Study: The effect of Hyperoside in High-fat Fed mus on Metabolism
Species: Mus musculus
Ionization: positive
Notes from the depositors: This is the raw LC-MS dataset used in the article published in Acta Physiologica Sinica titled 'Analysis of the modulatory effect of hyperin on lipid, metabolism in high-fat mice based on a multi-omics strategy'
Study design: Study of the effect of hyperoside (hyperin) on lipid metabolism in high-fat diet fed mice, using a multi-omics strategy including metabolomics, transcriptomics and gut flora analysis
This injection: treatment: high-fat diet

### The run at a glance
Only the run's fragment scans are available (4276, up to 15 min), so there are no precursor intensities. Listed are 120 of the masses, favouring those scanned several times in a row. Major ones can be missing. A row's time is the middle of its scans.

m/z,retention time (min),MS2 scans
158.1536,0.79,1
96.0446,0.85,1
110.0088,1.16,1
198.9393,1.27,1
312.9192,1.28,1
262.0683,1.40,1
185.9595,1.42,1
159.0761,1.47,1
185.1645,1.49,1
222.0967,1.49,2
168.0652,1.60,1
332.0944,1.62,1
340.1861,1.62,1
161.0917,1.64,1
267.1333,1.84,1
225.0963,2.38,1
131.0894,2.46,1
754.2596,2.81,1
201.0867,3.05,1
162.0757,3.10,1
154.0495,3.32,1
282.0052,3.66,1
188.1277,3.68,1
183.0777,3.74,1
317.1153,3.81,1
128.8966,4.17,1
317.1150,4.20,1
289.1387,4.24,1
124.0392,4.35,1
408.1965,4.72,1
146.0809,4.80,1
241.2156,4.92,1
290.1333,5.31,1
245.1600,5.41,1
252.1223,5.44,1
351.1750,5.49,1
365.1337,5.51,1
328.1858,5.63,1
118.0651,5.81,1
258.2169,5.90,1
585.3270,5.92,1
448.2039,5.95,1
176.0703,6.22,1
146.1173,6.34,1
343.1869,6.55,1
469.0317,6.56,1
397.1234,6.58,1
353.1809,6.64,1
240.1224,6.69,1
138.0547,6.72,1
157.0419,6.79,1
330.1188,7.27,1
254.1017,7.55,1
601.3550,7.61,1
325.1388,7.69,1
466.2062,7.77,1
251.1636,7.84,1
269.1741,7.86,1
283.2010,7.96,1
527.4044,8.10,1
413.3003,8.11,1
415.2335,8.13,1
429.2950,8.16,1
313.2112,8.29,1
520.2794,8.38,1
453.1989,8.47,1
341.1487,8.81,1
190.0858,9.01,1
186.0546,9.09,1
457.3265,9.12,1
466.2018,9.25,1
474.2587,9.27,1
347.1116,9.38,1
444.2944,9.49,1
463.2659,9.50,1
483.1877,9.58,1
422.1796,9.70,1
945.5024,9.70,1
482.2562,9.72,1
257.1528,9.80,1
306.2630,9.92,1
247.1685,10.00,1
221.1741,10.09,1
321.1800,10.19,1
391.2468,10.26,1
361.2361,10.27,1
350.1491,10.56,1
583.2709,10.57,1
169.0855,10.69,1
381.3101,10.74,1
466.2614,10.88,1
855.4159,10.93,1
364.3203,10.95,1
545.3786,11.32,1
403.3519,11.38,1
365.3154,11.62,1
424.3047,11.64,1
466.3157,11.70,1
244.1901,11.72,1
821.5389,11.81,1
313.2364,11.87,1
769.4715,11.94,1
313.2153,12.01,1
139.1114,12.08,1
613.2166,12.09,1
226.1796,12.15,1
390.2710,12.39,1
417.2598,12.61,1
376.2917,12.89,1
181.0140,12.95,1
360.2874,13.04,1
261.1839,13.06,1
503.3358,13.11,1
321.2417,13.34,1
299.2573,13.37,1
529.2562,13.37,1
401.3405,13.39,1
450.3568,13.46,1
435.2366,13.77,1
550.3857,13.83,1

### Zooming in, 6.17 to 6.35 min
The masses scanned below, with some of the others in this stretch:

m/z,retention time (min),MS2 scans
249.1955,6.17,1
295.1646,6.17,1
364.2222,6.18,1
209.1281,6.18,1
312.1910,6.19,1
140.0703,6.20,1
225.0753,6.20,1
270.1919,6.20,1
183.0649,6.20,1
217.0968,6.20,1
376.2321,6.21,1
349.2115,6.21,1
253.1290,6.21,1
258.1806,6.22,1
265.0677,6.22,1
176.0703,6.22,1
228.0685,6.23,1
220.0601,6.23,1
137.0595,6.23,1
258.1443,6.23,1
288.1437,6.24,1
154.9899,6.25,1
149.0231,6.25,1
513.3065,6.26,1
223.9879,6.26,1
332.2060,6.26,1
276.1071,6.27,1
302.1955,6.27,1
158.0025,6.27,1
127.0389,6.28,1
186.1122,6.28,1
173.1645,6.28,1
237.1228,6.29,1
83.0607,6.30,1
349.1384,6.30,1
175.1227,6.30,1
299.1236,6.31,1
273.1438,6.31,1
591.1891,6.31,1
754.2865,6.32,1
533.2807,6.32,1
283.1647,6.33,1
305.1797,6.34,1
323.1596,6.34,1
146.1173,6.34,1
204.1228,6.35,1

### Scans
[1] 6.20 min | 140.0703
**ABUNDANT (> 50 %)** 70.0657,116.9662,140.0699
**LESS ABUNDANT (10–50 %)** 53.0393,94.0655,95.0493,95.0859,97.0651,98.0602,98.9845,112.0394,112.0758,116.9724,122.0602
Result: C7H10NO2+; most likely C7H9NO2 as [M+H]+. No structure assigned. Estimated probability 0.81.
Peaks:
- 53.0393 C4H5+ (loss of C3H5NO2)
- 70.0657 C4H8N+ (loss of C3H2O2)
- 94.0655 C6H8N+ (loss of CH2O2)
- 95.0493 C6H7O+ (loss of CH3NO)
- 97.0651 C6H9O+ (loss of HNCO)
- 98.0602 C5H8NO+ (loss of C2H2O)
- 112.0394 C5H6NO2+ (loss of C2H4)
- 112.0758 C6H10NO+ (loss of CO)
- 122.0602 C7H8NO+ (loss of H2O)
- 140.0699 C7H10NO2+ precursor

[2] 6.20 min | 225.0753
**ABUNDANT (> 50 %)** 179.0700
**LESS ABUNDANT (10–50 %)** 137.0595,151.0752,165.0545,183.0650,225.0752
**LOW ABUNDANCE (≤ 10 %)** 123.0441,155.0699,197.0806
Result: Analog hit: a known compound | CC(NC(Cc1ccc(O)cc1)C(=O)O)C(=O)O | [M+H]+ | delta -29.0265 | -CH3N. (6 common, 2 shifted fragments) So [M+H]+ of C11H12O5. The scaffold is a hypothesis.
Peaks:
- 123.0441 C7H7O2+ (loss of C4H6O3)
- 137.0595 C8H9O2+ (loss of C3H4O3)
- 151.0752 C9H11O2+ (loss of C2H2O3)
- 165.0545 C9H9O3+ (loss of C2H4O2)
- 179.0700 C10H11O3+ (loss of CH2O2)
- 225.0752 C11H13O5+ precursor

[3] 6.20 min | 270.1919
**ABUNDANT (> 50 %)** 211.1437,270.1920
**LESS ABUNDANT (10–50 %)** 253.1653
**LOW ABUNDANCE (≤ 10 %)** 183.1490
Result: [M+H]+ of C12H23N5O2; a weak lead is cyclo(L-Leu-Arg), CC(C)CC1NC(=O)C(CCCNC(=N)N)NC1=O or something close to it. Estimated probability 0.51. Likely class: Carboxylic acids and derivatives.
Peaks:
- 183.1490 C10H19N2O+ (loss of C2H5N3O)
- 211.1437 C11H19N2O2+ (loss of CH5N3)
- 253.1653 C12H21N4O2+ (loss of NH3)
- 270.1920 C12H24N5O2+ precursor
Structure candidates for C12H23N5O2 [M+H]+, most likely first:
- cyclo(L-Leu-Arg), CC(C)CC1NC(=O)C(CCCNC(=N)N)NC1=O: 0.36
- CCC(C)C1NC(=O)C(CCCNC(=N)N)NC1=O (in silico): 0.08
- something else: 0.56

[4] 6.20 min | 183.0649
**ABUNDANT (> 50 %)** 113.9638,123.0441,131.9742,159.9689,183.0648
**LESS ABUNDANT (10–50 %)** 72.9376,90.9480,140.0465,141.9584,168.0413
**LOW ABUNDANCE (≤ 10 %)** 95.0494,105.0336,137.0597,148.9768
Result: C9H11O4+; most likely C9H10O4 as [M+H]+. No structure assigned. Much of the strong signal is not assigned to this ion.

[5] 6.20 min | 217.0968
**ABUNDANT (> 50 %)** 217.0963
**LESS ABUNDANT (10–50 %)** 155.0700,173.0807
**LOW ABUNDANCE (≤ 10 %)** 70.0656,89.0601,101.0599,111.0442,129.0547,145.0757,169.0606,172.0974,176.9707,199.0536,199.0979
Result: The ion is C12H13N2O2+. This ion alone may not settle the call.

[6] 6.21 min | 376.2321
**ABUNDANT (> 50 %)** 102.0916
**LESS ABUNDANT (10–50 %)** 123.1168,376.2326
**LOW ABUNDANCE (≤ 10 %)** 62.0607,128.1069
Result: Tentative composition C18H34NO7+. Estimated probability 0.58.
Peaks:
- 62.0607 C2H8NO+
- 102.0916 C5H12NO+
- 123.1168 C9H15+
- 128.1069 C7H14NO+
- 376.2326 C18H34NO7+ precursor

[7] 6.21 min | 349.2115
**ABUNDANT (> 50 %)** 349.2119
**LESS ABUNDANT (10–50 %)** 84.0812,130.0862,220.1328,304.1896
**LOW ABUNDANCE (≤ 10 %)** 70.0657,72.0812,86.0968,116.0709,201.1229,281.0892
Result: Tentative formulas, best first: C19H29N2O4+, score 0.73. If right, neutral C19H28N2O4, [M+H]+. Assuming C19H29N2O4+: fragment formulas: 220.1328 C13H18NO2+, 201.1229 C9H17N2O3+, 130.0862 C6H12NO2+, 116.0709 C5H10NO2+, 86.0968 C5H12N+, 84.0812 C5H10N+, 72.0812 C4H10N+, 70.0657 C4H8N+. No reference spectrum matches.

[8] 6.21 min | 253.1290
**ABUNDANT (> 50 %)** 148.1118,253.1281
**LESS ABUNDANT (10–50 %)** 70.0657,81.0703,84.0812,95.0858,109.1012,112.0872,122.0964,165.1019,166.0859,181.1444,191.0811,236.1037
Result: C11H17N4O3+; most likely C11H16N4O3 as [M+H]+. No structure assigned. Estimated probability 0.72.
Peaks:
- 70.0657 C4H8N+ (loss of C7H9N3O3)
- 81.0703 C6H9+ (loss of C5H8N4O3)
- 84.0812 C5H10N+ (loss of C6H7N3O3)
- 95.0858 C7H11+ (loss of C4H6N4O3)
- 109.1012 C8H13+ (loss of C3H4N4O3)
- 112.0872 C5H10N3+ (loss of C6H7NO3)
- 122.0964 C8H12N+ (loss of C3H5N3O3)
- 148.1118 C10H14N+ (loss of CH3N3O3)
- 165.1019 C9H13N2O+ (loss of C2H4N2O2)
- 166.0859 C9H12NO2+ (loss of C2H5N3O)
- 181.1444 C9H17N4+ (loss of C2O3)
- 191.0811 C10H11N2O2+ (loss of CH6N2O)
- 236.1037 C11H14N3O3+ (loss of NH3)
- 253.1281 C11H17N4O3+ precursor

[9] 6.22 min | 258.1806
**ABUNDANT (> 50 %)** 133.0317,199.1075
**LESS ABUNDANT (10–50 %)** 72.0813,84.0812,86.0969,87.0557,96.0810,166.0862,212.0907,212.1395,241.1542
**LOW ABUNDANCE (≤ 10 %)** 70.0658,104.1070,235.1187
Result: Tentative composition C12H24N3O3+. Estimated probability 0.70.
Peaks:
- 70.0658 C4H8N+ (loss of C8H16N2O3)
- 72.0813 C4H10N+ (loss of C8H14N2O3)
- 84.0812 C5H10N+ (loss of C7H14N2O3)
- 86.0969 C5H12N+ (loss of C7H12N2O3)
- 87.0557 C3H7N2O+ (loss of C9H17NO2)
- 96.0810 C6H10N+ (loss of C6H14N2O3)
- 104.1070 C5H14NO+ (loss of C7H10N2O2)
- 166.0862 C9H12NO2+
- 199.1075 C9H15N2O3+ (loss of C3H9N)
- 212.1395 C10H18N3O2+ (loss of C2H6O)
- 241.1542 C12H21N2O3+ (loss of NH3)

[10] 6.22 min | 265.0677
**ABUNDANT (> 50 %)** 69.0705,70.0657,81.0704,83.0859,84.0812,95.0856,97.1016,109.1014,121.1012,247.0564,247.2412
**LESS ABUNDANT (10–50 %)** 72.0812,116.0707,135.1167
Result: Fragments with one fitting formula: 109.1014 C8H13+, 97.1016 C7H13+, 95.0856 C7H11+, 83.0859 C6H11+. No confident formula. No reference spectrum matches.

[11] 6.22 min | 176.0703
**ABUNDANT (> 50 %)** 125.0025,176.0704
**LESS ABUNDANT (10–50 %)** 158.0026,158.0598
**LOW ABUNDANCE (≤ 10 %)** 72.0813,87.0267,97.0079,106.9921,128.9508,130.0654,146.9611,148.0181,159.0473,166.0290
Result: The ion is C10H10NO2+.

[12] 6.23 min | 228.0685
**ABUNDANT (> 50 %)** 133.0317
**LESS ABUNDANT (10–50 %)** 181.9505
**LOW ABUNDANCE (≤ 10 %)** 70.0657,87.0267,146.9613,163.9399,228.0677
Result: Tentative composition C10H14NO3S+. Estimated probability 0.70.
Peaks:
- 70.0657 C4H8N+ (loss of C6H6O3S)
- 87.0267 C4H7S+ (loss of C6H7NO3)
- 133.0317 C5H9O2S+ (loss of C5H5NO)
- 228.0677 C10H14NO3S+ precursor
Structure candidates for C10H14NO3S [M]+, most likely first:
- CSCCC(C(=O)O)[n+]1cccc(O)c1 (in silico): 0.17
- something else: 0.83

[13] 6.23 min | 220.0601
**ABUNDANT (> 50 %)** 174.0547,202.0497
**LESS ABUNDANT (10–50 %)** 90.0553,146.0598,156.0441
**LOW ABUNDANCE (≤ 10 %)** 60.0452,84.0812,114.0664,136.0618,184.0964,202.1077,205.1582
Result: The ion is C11H10NO4+. Estimated probability 1.00.
Peaks:
- 146.0598 C9H8NO+ (loss of C2H2O3)
- 156.0441 C10H6NO+ (loss of CH2O2 + H2O)
- 174.0547 C10H8NO2+ (loss of CH2O2)
- 202.0497 C11H8NO3+ (loss of H2O)
Structure candidates for C11H11NO5 [M+H-H2O]+, most likely first:
- O=C(O)CCC(=O)Nc1ccccc1C(=O)O: 0.41
- something else: 0.59

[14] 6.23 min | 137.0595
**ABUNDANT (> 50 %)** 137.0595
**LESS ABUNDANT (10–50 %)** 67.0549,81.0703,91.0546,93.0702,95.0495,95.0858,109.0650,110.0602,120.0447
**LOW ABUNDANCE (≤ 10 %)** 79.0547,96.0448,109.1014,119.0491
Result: C8H9O2+; most likely C8H8O2 as [M+H]+. No structure assigned. Estimated probability 0.74.
Peaks:
- 67.0549 C5H7+ (loss of C3H2O2)
- 79.0547 C6H7+ (loss of C2H2O2)
- 81.0703 C6H9+ (loss of C2O2)
- 91.0546 C7H7+ (loss of CH2O2)
- 93.0702 C7H9+ (loss of CO2)
- 95.0495 C6H7O+ (loss of C2H2O)
- 109.0650 C7H9O+ (loss of CO)
- 119.0491 C8H7O+ (loss of H2O)
- 137.0595 C8H9O2+ precursor

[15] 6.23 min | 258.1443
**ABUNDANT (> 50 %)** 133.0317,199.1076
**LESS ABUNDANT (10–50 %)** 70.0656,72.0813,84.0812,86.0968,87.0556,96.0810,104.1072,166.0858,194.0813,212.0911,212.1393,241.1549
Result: C11H20N3O4+; most likely C11H19N3O4 as [M+H]+. No structure assigned. Estimated probability 0.92.
Peaks:
- 70.0656 C4H8N+ (loss of C7H12N2O4)
- 72.0813 C4H10N+ (loss of C7H10N2O4)
- 84.0812 C5H10N+ (loss of C6H10N2O4)
- 86.0968 C5H12N+ (loss of C6H8N2O4)
- 87.0556 C3H7N2O+ (loss of C8H13NO3)
- 96.0810 C6H10N+ (loss of C5H10N2O4)
- 104.1072 C5H14NO+ (loss of C6H6N2O3)
- 166.0858 C9H12NO2+ (loss of C2H8N2O2)
- 194.0813 C10H12NO3+
- 199.1076 C9H15N2O3+ (loss of C2H5NO)
- 212.0911 C10H14NO4+ (loss of CH6N2)
- 212.1393 C10H18N3O2+ (loss of CH2O2)

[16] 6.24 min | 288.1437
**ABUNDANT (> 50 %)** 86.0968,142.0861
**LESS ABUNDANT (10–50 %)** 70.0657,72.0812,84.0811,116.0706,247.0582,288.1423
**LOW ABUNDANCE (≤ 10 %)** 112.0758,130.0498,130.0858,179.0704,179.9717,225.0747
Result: Neutral losses: C6H10O4 to 142.0861. Fragments with one fitting formula: 142.0861 C7H12NO2+, 130.0858 C6H12NO2+, 130.0498 C5H8NO3+, 116.0706 C5H10NO2+, 112.0758 C6H10NO+, 86.0968 C5H12N+, 84.0811 C5H10N+, 72.0812 C4H10N+. No confident formula. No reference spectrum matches.

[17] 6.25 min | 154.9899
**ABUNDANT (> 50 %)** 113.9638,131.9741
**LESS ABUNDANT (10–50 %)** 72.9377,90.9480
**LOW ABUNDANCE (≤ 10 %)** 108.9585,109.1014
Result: Reads as inorganic or metal-containing ion. Estimated probability 0.80.

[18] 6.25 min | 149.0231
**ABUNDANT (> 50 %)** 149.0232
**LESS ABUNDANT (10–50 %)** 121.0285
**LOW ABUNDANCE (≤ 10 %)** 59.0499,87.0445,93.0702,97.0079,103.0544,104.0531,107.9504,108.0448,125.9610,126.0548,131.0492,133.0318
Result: Neutral losses: CO to 121.0285. Fragments with one fitting formula: 87.0445 C4H7O2+. No confident formula. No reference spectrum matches.

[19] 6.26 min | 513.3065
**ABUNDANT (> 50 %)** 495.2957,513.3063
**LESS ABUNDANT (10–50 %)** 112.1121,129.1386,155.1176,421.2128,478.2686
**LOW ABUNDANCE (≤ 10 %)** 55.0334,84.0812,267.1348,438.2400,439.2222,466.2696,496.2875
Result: Fragments with one fitting formula: 155.1176 C8H15N2O+, 129.1386 C7H17N2+, 112.1121 C7H14N+. Tentative formulas, best first: C28H41N4O5+, score 0.33. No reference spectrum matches.

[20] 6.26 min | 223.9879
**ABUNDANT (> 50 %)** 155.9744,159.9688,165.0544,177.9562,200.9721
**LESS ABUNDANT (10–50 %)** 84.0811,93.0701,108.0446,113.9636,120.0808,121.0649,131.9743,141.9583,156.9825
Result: No confident formula. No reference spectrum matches.

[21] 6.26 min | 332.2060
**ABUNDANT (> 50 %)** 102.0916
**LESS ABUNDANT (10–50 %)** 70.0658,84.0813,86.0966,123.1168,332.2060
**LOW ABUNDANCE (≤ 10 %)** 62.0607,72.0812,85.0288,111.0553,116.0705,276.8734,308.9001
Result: C16H30NO6+; most likely C16H29NO6 as [M+H]+. No structure assigned. Estimated probability 0.76.
Peaks:
- 62.0607 C2H8NO+
- 70.0658 C4H8N+
- 72.0812 C4H10N+
- 84.0813 C5H10N+
- 85.0288 C4H5O2+
- 86.0966 C5H12N+
- 102.0916 C5H12NO+
- 116.0705 C5H10NO2+
- 123.1168 C9H15+
- 332.2060 C16H30NO6+ precursor

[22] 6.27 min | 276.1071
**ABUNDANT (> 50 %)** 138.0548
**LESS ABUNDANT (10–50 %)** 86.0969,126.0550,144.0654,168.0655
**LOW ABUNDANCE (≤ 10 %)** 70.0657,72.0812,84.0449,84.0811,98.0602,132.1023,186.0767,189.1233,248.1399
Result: Likely N-Acetylmuramic Acid, CC(=O)NC1C(O)OC(CO)C(O)C1OC(C)C(=O)O or a close isomer (C11H19NO8, [M+H-H2O]+). Estimated probability 0.78. Likely class: Organooxygen compounds.
Peaks:
- 70.0657 C4H8N+
- 72.0812 C4H10N+
- 84.0449 C4H6NO+ (loss of C7H12O6)
- 84.0811 C5H10N+ (loss of C6H8O7)
- 86.0969 C5H12N+ (loss of C6H6O7)
- 98.0602 C5H8NO+ (loss of C6H10O6)
- 126.0550 C6H8NO2+ (loss of C5H10O5)
- 132.1023 C6H14NO2+ (loss of C5H4O5)
- 138.0548 C7H8NO2+ (loss of C4H10O5)
- 144.0654 C6H10NO3+ (loss of C5H8O4)
- 168.0655 C8H10NO3+ (loss of C3H8O4)
- 186.0767 C8H12NO4+ (loss of C3H6O3)
Structure candidates, most likely first:
- N-Acetylmuramic Acid, CC(=O)NC1C(O)OC(CO)C(O)C1OC(C)C(=O)O as [M+H-H2O]+: 0.37
- CC(O)=NC1C2OCC(O2)C(O)C1OC(C)C(=O)O as [M+H]+: 0.13
- something else: 0.50

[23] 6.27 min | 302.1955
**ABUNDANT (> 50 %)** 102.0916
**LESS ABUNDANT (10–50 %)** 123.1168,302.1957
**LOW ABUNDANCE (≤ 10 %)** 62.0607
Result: Tentatively CC1(C)CC(OC(=O)CCC(=O)O)CC(C)(C)N1CCO (C15H27NO5, [M+H]+). Estimated probability 0.65.
Peaks:
- 62.0607 C2H8NO+
- 102.0916 C5H12NO+
- 123.1168 C9H15+ (loss of C6H13NO5)
- 302.1957 C15H28NO5+ precursor
Structure candidates for C15H27NO5 [M+H]+, most likely first:
- CC1(C)CC(OC(=O)CCC(=O)O)CC(C)(C)N1CCO: 0.65
- CC1(C)CC(O)CC(C)(C)N1CCOC(=O)CCC(=O)O: 0.05
- CCON1C(C)(C)CC(OC(=O)CCC(=O)O)CC1(C)C: 0.04
- CC(O)N1C(C)(C)CC(OC(=O)CCC(=O)O)CC1(C)C: 0.03
- something else: 0.23

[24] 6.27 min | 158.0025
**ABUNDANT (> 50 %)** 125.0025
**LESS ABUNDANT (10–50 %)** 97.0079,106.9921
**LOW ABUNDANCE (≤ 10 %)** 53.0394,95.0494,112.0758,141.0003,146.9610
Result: No confident formula. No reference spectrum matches.

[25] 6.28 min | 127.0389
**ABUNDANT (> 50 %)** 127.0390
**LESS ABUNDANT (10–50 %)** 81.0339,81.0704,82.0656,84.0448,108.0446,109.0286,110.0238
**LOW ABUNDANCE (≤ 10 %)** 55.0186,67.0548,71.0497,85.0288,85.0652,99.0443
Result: Neutral losses: H2O to 109.0286, CO to 99.0443, C2H2O to 85.0288, CH2O2 to 81.0339. Fragments with one fitting formula: 109.0286 C6H5O2+, 99.0443 C5H7O2+, 85.0288 C4H5O2+, 81.0339 C5H5O+. No confident formula. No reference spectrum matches.

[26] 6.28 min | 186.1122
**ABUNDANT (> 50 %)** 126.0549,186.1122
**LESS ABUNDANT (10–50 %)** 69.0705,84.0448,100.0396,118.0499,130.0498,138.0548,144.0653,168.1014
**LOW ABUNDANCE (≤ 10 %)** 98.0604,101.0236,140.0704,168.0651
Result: The ion is C9H16NO3+. Estimated probability 1.00.
Peaks:
- 69.0705 C5H9+ (loss of C4H7NO3)
- 84.0448 C4H6NO+ (loss of C5H10O2)
- 98.0604 C5H8NO+ (loss of C4H8O2)
- 100.0396 C4H6NO2+ (loss of C5H10O)
- 101.0236 C4H5O3+ (loss of C5H11N)
- 118.0499 C4H8NO3+ (loss of C5H8)
- 126.0549 C6H8NO2+ (loss of C3H8O)
- 130.0498 C5H8NO3+ (loss of C4H8)
- 138.0548 C7H8NO2+
- 140.0704 C7H10NO2+ (loss of C2H6O)
- 144.0653 C6H10NO3+ (loss of C3H6)
- 168.1014 C9H14NO2+ (loss of H2O)
- 186.1122 C9H16NO3+ precursor

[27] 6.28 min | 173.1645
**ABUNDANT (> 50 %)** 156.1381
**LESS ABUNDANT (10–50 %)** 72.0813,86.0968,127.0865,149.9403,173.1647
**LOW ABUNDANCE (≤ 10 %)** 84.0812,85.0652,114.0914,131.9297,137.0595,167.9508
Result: C9H21N2O+; most likely C9H20N2O as [M+H]+. No structure assigned. Estimated probability 0.92. Likely class: Carboximidic acids and derivatives.
Peaks:
- 72.0813 C4H10N+ (loss of C5H11NO)
- 84.0812 C5H10N+ (loss of C4H11NO)
- 85.0652 C5H9O+ (loss of C4H12N2)
- 86.0968 C5H12N+ (loss of C4H9NO)
- 114.0914 C6H12NO+ (loss of C3H9N)
- 156.1381 C9H18NO+ (loss of NH3)
- 173.1647 C9H21N2O+ precursor

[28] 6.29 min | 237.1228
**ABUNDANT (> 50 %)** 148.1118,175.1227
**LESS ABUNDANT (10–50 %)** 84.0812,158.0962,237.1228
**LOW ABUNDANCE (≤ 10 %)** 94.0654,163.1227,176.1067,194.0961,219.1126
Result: The ion is C12H17N2O3+. Estimated probability 1.00.
Peaks:
- 84.0812 C5H10N+ (loss of C7H7NO3)
- 94.0654 C6H8N+ (loss of C6H9NO3)
- 148.1118 C10H14N+ (loss of C2H3NO3)
- 158.0962 C11H12N+ (loss of CH5NO3)
- 163.1227 C10H15N2+ (loss of C2H2O3)
- 175.1227 C11H15N2+ (loss of CH2O3)
- 176.1067 C11H14NO+ (loss of CH3NO2)
- 219.1126 C12H15N2O2+ (loss of H2O)
- 237.1228 C12H17N2O3+ precursor
Structure candidates for C12H18N2O4 [M+H-H2O]+, most likely first:
- pyrraline, NC(CCCCn1c(C=O)ccc1CO)C(=O)O: 0.25
- something else: 0.75

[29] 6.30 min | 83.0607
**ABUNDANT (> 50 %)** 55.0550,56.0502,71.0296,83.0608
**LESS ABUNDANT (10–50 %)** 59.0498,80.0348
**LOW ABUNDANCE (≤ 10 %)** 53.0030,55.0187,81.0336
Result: Neutral losses: HCN to 56.0502. No confident formula. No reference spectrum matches.

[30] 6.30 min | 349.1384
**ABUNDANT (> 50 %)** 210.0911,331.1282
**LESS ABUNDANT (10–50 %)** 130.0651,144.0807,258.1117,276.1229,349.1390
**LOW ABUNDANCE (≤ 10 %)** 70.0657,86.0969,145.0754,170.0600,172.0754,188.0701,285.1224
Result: C17H21N2O6+; most likely C17H20N2O6 as [M+H]+. No structure assigned. Estimated probability 0.94.
Peaks:
- 70.0657 C4H8N+
- 86.0969 C5H12N+
- 130.0651 C9H8N+
- 144.0807 C10H10N+
- 145.0754 C9H9N2+
- 170.0600 C11H8NO+ (loss of C6H13NO5)
- 172.0754 C11H10NO+ (loss of C6H11NO5)
- 188.0701 C11H10NO2+ (loss of C6H11NO4)
- 210.0911 C14H12NO+ (loss of C3H9NO5)
- 258.1117 C15H16NO3+ (loss of C2H5NO3)
- 276.1229 C15H18NO4+ (loss of C2H3NO2)
- 285.1224 C16H17N2O3+ (loss of CH2O2 + H2O)
- 331.1282 C17H19N2O5+ (loss of H2O)
- 349.1390 C17H21N2O6+ precursor
Structure candidates for C17H20N2O6 [M+H]+, most likely first:
- O=CC(O)C(O)CC(O)C1NC(C(=O)O)Cc2c1[nH]c1ccccc21 (in silico): 0.12
- something else: 0.88

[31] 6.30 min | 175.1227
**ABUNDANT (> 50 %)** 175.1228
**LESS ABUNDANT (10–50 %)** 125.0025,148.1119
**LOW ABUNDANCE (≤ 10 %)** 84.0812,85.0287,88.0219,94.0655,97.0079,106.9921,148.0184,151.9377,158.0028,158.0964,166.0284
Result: Tentative composition C11H15N2+. May be an in-source fragment.

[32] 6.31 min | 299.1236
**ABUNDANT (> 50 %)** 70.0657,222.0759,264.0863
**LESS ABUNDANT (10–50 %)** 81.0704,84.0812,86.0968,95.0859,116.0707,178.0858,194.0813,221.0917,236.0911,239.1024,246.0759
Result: Tentative composition C13H19N2O6+. Estimated probability 0.74.
Peaks:
- 70.0657 C4H8N+
- 81.0704 C6H9+
- 84.0812 C5H10N+
- 86.0968 C5H12N+
- 95.0859 C7H11+
- 116.0707 C5H10NO2+ (loss of C8H9NO4)
- 178.0858 C10H12NO2+ (loss of C3H7NO4)
- 194.0813 C10H12NO3+ (loss of C3H7NO3)
- 221.0917 C11H13N2O3+ (loss of C2H6O3)
- 222.0759 C11H12NO4+ (loss of C2H7NO2)
- 236.0911 C12H14NO4+ (loss of CH5NO2)
- 239.1024 C11H15N2O4+ (loss of C2H4O2)
- 246.0759 C13H12NO4+ (loss of 2 H2O + NH3)
- 264.0863 C13H14NO5+ (loss of H2O + NH3)
Structure candidates for C13H15NO6 [M+NH4]+, most likely first:
- O=C(O)CCc1cc(O)c2n(c1=O)C(C(=O)O)CCC2: 0.16
- something else: 0.84

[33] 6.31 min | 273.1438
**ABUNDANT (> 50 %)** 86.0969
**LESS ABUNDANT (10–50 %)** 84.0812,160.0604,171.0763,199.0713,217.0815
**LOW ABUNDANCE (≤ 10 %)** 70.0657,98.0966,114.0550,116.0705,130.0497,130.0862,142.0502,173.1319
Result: C12H21N2O5+; most likely C12H20N2O5 as [M+H]+. No structure assigned. Estimated probability 0.91.
Peaks:
- 70.0657 C4H8N+
- 84.0812 C5H10N+ (loss of C7H11NO5)
- 86.0969 C5H12N+ (loss of C7H9NO5)
- 98.0966 C6H12N+ (loss of C6H9NO5)
- 114.0550 C5H8NO2+ (loss of C7H13NO3)
- 116.0705 C5H10NO2+ (loss of C7H11NO3)
- 130.0497 C5H8NO3+ (loss of C7H13NO2)
- 130.0862 C6H12NO2+ (loss of C6H9NO3)
- 142.0502 C6H8NO3+ (loss of C6H13NO2)
- 160.0604 C6H10NO4+ (loss of C6H11NO)
- 171.0763 C7H11N2O3+ (loss of C5H10O2)
- 199.0713 C8H11N2O4+ (loss of C4H10O)
- 217.0815 C8H13N2O5+ (loss of C4H8)

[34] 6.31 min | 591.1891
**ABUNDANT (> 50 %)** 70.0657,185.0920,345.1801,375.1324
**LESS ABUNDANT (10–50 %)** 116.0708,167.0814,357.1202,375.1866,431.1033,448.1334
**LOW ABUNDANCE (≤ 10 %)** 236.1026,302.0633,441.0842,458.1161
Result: Fragments with one fitting formula: 167.0814 C8H11N2O2+, 116.0708 C5H10NO2+. No confident formula. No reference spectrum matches.

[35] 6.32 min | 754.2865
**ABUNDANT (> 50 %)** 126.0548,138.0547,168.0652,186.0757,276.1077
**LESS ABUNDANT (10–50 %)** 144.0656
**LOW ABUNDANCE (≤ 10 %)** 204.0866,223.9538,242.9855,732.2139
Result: [M+H-H2O]+ of C30H49N3O20; a weak lead is CC(=O)NC1C(OC2C(CO)OC(O)C(NC(C)=O)C2OC(C)C(=O)O)OC(CO)C(OC2OC(CO)C(O)C(OC(C)C(=O)O)C2NC(C)=O)C1O or something close to it. Estimated probability 0.52. Likely class: Organooxygen compounds.
Peaks:
- 126.0548 C6H8NO2+
- 138.0547 C7H8NO2+
- 144.0656 C6H10NO3+
- 168.0652 C8H10NO3+
- 186.0757 C8H12NO4+
- 204.0866 C8H14NO5+
- 276.1077 C11H18NO7+
Structure candidates for C30H49N3O20 [M+H-H2O]+, most likely first:
- CC(=O)NC1C(OC2C(CO)OC(O)C(NC(C)=O)C2OC(C)C(=O)O)OC(CO)C(OC2OC(CO)C(O)C(OC(C)C(=O)O)C2NC(C)=O)C1O: 0.23
- something else: 0.77

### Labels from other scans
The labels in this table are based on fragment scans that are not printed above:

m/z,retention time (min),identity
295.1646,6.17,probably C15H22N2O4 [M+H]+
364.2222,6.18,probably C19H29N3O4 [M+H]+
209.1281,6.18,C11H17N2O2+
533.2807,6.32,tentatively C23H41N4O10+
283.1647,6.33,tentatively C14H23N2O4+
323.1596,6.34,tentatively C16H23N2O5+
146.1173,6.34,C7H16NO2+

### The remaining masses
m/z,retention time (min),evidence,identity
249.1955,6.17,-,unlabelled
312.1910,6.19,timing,probably [M+NH4]+ of the molecule that gives 295.1646 (C15H22N2O4)
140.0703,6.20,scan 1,probably C7H9NO2 [M+H]+
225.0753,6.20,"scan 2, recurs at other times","probably C11H12O5 [M+H]+ (perhaps background, or a peak's tail)"
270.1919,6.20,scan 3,"tentatively cyclo(L-Leu-Arg) or an isomer, C12H23N5O2 [M+H]+"
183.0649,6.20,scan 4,probably C9H10O4 [M+H]+ (the spectrum may be mixed)
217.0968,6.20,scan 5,probably C12H13N2O2+
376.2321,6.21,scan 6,tentatively C18H34NO7+
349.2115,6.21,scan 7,unlabelled
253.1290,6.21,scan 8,probably C11H16N4O3 [M+H]+
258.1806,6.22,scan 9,tentatively C12H24N3O3+
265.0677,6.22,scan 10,unlabelled
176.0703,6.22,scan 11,probably C10H10NO2+
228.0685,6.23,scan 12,tentatively C10H14NO3S+
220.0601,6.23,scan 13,C11H10NO4+
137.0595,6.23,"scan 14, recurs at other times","probably C8H8O2 [M+H]+ (perhaps background, or a peak's tail)"
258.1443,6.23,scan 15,probably C11H19N3O4 [M+H]+
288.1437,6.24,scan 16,unlabelled
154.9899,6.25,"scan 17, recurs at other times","probably an inorganic or metal-containing ion (perhaps background, or a peak's tail)"
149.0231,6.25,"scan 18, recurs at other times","unlabelled (perhaps background, or a peak's tail)"
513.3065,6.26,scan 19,unlabelled
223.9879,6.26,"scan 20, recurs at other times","unlabelled (perhaps background, or a peak's tail)"
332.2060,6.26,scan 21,probably C16H29NO6 [M+H]+
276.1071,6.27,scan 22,"likely N-Acetylmuramic Acid or an isomer, C11H19NO8 [M+H-H2O]+"
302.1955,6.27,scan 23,"tentatively CC1(C)CC(OC(=O)CCC(=O)O)CC(C)(C)N1CCO, C15H27NO5 [M+H]+, usually a lab contaminant"
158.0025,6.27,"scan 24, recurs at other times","unlabelled (perhaps background, or a peak's tail)"
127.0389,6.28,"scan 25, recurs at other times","unlabelled (perhaps background, or a peak's tail)"
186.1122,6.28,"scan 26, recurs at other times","C9H16NO3+ (perhaps background, or a peak's tail)"
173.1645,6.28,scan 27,probably C9H20N2O [M+H]+
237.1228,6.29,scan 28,C12H17N2O3+
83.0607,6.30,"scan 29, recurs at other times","unlabelled (perhaps background, or a peak's tail)"
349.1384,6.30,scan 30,probably C17H20N2O6 [M+H]+
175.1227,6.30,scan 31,tentatively C11H15N2+
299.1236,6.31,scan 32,tentatively C13H19N2O6+
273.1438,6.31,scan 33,probably C12H20N2O5 [M+H]+
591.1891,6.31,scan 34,unlabelled
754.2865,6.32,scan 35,"tentatively CC(=O)NC1C(OC2C(CO)OC(O)C(NC(C)=O)C2OC(C)C(=O)O)OC(CO)C(OC2OC(CO)C(O)C(OC(C)C(=O)O)C2NC(C)=O)C1O or an isomer, C30H49N3O20 [M+H-H2O]+"
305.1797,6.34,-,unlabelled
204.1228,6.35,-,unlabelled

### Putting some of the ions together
- At 6.17 min, 2 masses probably come from one molecule, C15H22N2O4: 295.1646 [M+H]+ and 312.1910 [M+NH4]+.